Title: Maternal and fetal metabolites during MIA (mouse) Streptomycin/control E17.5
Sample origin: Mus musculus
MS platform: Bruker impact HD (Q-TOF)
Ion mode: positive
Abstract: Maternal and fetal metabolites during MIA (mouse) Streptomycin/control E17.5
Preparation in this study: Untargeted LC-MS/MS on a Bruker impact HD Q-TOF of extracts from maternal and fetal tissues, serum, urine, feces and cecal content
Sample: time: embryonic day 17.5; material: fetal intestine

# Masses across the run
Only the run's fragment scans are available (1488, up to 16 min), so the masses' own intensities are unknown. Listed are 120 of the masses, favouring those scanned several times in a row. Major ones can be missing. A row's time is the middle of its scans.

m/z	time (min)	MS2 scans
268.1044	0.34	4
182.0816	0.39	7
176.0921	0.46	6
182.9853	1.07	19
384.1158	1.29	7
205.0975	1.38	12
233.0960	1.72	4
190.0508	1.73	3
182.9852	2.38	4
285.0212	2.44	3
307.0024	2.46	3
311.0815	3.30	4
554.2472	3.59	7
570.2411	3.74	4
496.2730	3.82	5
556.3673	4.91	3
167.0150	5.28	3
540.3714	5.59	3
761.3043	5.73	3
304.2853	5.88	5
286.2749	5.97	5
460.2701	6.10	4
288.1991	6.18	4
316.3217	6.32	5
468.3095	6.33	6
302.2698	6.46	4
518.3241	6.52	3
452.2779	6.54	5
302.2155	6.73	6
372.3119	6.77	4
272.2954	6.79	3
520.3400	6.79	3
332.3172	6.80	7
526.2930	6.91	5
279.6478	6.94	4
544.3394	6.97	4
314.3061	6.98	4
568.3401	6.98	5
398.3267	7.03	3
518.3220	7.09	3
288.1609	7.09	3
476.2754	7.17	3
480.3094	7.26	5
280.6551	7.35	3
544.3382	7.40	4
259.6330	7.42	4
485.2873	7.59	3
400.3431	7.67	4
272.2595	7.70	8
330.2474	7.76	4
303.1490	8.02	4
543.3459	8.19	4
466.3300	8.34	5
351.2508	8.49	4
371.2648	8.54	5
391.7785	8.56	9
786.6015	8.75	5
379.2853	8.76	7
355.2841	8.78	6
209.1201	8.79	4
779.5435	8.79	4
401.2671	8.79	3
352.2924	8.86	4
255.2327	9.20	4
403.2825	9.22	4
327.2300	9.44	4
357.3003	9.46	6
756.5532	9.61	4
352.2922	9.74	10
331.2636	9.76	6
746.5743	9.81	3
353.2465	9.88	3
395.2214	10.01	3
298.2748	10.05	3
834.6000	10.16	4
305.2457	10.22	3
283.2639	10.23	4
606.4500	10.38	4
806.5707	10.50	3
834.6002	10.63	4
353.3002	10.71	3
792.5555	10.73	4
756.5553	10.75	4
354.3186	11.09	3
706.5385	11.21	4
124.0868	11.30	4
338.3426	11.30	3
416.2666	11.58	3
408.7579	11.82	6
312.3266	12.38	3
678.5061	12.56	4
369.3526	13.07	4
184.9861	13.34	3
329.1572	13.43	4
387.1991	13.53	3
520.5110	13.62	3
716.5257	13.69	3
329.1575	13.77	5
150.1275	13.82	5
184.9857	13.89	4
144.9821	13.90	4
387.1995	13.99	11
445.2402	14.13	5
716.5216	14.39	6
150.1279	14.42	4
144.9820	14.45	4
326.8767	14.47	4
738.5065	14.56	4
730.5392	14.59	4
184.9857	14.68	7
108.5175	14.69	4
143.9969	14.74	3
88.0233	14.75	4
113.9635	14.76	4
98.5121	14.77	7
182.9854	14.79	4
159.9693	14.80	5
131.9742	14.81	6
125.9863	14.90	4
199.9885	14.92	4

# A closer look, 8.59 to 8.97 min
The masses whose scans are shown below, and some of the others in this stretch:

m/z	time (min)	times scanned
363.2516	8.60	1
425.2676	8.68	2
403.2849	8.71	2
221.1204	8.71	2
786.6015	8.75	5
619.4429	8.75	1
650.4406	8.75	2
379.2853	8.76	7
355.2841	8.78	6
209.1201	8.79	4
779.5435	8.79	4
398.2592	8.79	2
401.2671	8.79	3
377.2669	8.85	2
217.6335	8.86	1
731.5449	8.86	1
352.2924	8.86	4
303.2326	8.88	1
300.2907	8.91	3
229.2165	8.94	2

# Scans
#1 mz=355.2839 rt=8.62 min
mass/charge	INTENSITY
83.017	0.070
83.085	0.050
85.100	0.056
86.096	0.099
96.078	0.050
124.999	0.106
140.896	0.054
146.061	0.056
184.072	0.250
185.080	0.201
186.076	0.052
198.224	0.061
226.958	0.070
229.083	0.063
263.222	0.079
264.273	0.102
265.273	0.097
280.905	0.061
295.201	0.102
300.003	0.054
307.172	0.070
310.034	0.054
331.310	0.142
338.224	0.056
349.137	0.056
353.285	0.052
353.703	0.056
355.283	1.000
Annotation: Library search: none. Formula: undetermined. Small ions: 83.085 C6H11+.

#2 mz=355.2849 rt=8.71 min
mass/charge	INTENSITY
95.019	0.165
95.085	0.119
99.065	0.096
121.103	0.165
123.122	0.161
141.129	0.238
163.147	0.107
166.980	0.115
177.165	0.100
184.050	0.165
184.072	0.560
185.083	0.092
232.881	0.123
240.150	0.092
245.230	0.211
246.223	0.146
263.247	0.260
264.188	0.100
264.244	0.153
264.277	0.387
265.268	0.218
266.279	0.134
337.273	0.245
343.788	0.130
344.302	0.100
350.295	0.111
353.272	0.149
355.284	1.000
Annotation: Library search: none. Formula: undetermined. Precursor loses H2O to 337.273. Small ions: 163.147 C12H19+, 95.085 C7H11+.

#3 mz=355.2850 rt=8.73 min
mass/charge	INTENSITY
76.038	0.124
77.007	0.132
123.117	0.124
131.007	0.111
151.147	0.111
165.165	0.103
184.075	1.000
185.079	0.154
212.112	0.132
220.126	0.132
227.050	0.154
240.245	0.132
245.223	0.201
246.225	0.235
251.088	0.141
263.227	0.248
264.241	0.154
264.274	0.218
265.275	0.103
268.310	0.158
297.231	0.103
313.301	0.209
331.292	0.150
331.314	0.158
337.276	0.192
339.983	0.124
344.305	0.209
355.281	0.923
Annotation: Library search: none. Formula: undetermined. Small ions: 151.147 C11H19+, 123.117 C9H15+.

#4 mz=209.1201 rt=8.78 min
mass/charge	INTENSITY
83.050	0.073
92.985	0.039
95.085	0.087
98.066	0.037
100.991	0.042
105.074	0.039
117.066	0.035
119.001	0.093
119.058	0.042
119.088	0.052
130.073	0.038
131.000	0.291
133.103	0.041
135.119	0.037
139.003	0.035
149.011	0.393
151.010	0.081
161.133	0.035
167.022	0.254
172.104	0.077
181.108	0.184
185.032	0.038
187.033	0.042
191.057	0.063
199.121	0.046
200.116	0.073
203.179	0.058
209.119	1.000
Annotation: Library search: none. Formula: undetermined.

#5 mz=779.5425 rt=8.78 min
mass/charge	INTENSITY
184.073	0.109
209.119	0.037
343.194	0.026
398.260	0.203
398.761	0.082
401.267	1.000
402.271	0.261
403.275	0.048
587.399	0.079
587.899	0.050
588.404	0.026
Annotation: Tentatively the lipid MG 20:4 (C23H38O4, [2M+Na]+). Another ion of the same compound would help confirm this. Estimated probability 0.88.

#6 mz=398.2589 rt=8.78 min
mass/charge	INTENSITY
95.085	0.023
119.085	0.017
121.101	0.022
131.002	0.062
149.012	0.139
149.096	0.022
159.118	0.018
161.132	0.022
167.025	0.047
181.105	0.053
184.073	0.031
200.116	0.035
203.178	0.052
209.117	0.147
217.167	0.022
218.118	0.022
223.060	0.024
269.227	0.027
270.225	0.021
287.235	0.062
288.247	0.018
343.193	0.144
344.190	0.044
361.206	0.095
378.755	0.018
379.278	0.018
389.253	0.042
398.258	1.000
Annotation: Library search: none. Formula: undetermined. Small ions: 161.132 C12H17+, 149.096 C10H13O+, 121.101 C9H13+, 119.085 C9H11+, 95.085 C7H11+.

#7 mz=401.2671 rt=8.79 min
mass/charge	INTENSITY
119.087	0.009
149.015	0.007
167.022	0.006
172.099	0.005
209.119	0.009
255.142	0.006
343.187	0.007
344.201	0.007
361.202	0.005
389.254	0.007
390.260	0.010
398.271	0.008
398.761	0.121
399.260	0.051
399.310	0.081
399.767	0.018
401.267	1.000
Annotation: Appears at about the same time as scan 5, and the two masses fit one molecule, C23H38O4, as [2M+Na]+ there and [M+Na]+ here. That would make the ion C23H38NaO4+.

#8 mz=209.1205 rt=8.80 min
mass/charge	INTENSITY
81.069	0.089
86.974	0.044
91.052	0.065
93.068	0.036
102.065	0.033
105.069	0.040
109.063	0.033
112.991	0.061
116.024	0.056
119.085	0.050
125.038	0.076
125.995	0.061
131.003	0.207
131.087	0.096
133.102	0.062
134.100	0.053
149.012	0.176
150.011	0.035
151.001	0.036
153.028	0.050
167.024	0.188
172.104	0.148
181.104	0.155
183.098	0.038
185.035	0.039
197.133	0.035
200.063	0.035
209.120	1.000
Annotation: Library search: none. Formula: undetermined.

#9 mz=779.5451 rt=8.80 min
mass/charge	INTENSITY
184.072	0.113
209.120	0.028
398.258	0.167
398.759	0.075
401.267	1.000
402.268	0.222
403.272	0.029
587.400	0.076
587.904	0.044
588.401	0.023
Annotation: Tentatively the lipid MG 20:4 (C23H38O4, [2M+Na]+). Another ion of the same compound would help confirm this. Estimated probability 0.79.

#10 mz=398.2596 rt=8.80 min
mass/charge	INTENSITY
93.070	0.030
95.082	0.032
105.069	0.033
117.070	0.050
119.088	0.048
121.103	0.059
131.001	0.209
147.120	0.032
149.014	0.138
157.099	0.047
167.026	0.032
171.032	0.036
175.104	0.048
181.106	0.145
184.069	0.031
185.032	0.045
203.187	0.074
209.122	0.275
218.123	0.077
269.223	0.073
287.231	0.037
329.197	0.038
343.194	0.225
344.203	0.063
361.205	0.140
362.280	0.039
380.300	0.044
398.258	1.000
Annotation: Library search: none. Formula: undetermined. Small ions: 117.070 C9H9+, 105.069 C8H9+, 93.070 C7H9+.

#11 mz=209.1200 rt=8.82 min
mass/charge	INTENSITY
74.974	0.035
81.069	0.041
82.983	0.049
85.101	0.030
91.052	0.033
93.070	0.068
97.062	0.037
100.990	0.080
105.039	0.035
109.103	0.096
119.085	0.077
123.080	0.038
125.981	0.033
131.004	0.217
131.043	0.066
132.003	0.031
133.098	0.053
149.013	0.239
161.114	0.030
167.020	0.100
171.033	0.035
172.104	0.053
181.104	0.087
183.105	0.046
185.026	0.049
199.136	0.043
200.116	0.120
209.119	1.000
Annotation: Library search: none. Formula: undetermined. Small ions: 133.098 C5H13N2O2+, 85.101 C6H13+.

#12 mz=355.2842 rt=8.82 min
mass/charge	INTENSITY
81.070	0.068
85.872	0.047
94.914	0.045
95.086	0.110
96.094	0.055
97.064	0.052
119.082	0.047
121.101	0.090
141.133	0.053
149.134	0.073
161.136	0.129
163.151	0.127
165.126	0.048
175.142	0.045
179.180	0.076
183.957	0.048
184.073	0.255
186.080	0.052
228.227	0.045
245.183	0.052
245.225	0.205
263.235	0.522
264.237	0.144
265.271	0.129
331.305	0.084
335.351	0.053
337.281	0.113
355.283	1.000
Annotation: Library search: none. Formula: undetermined. Small ions: 121.101 C9H13+, 119.082 C4H11N2O2+, 95.086 C7H11+, 81.070 C6H9+.

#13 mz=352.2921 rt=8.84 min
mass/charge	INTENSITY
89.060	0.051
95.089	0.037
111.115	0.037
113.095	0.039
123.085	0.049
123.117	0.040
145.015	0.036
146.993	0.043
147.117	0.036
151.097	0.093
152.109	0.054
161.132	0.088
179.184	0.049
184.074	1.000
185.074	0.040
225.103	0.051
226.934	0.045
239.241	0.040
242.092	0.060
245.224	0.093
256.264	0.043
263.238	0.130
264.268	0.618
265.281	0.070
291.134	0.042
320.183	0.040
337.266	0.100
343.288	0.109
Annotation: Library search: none. Formula: undetermined. Small ions: 89.060 C4H9O2+.

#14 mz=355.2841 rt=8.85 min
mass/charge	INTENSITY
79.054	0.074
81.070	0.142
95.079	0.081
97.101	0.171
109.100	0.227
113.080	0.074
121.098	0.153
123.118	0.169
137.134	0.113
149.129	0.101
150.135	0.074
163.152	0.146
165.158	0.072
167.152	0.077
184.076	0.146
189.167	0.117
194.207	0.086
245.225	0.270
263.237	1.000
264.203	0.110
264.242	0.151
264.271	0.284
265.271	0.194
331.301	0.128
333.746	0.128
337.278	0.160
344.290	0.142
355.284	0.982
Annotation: Fragments: 263.237 C18H31O+, 97.101 C7H13+. Probably MG 18:2, C21H38O4, as [M+H]+.

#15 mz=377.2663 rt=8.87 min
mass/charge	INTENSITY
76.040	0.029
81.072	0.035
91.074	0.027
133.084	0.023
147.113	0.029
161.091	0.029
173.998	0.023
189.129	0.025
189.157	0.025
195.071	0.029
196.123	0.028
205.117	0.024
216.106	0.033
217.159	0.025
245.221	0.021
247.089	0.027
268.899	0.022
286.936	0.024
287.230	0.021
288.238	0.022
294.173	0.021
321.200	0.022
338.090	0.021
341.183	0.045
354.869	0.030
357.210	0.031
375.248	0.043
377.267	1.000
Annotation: Appears at about the same time as scan 14, and together they fit one molecule, C21H38O4, as [M+H]+ there and [M+Na]+ here. The ion is then C21H38NaO4+.

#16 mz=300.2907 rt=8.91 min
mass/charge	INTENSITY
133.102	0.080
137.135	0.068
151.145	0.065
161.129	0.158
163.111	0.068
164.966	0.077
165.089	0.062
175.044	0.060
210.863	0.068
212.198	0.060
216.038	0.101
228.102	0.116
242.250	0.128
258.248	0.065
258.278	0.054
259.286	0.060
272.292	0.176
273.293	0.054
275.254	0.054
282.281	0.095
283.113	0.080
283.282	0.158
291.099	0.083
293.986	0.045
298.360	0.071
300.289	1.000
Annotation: Tentative composition C18H38NO2+.

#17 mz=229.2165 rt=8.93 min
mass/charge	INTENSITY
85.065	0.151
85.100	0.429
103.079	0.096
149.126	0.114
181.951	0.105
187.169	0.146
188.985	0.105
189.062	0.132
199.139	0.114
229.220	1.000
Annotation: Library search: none. Formula: undetermined. Precursor loses C3H6 to 187.169. Small ions: 85.065 C5H9O+.

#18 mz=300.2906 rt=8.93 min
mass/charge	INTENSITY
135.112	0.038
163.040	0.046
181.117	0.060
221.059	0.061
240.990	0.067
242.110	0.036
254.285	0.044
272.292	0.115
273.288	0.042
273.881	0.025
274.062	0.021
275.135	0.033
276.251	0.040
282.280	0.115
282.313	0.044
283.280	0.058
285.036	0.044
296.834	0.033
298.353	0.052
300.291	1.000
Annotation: Likely formula C18H37NO2 ([M+H]+, ion C18H38NO2+).

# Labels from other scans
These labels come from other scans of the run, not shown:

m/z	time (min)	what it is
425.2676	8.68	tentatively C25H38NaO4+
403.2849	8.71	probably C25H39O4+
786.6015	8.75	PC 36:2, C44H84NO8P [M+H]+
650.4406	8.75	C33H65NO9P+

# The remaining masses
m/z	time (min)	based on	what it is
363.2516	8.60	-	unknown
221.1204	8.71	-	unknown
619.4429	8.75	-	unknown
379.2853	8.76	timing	probably [M+H]+ of the molecule that gives 779.5435 (tentatively MG 20:4)
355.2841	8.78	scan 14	likely MG 18:2, C21H38O4 [M+H]+
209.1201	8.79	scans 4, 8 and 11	unknown
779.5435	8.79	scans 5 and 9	tentatively MG 20:4, C23H38O4 [2M+Na]+
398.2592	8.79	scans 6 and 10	unknown
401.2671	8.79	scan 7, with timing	probably [M+Na]+ of the molecule that gives 779.5435 (tentatively MG 20:4)
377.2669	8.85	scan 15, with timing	probably [M+Na]+ of the molecule that gives 355.2841 (likely MG 18:2)
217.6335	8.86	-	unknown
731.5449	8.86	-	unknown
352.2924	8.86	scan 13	unknown
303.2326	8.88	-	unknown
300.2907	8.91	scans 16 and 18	probably C18H37NO2 [M+H]+
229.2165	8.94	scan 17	unknown

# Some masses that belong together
- At 8.78 min, 2 masses probably come from one molecule, likely MG 18:2 (C21H38O4): 355.2841 [M+H]+ and 377.2669 [M+Na]+.
- At 8.79 min, 3 masses probably come from one molecule, tentatively MG 20:4 (C23H38O4): 779.5435 [2M+Na]+, 379.2853 [M+H]+ and 401.2671 [M+Na]+.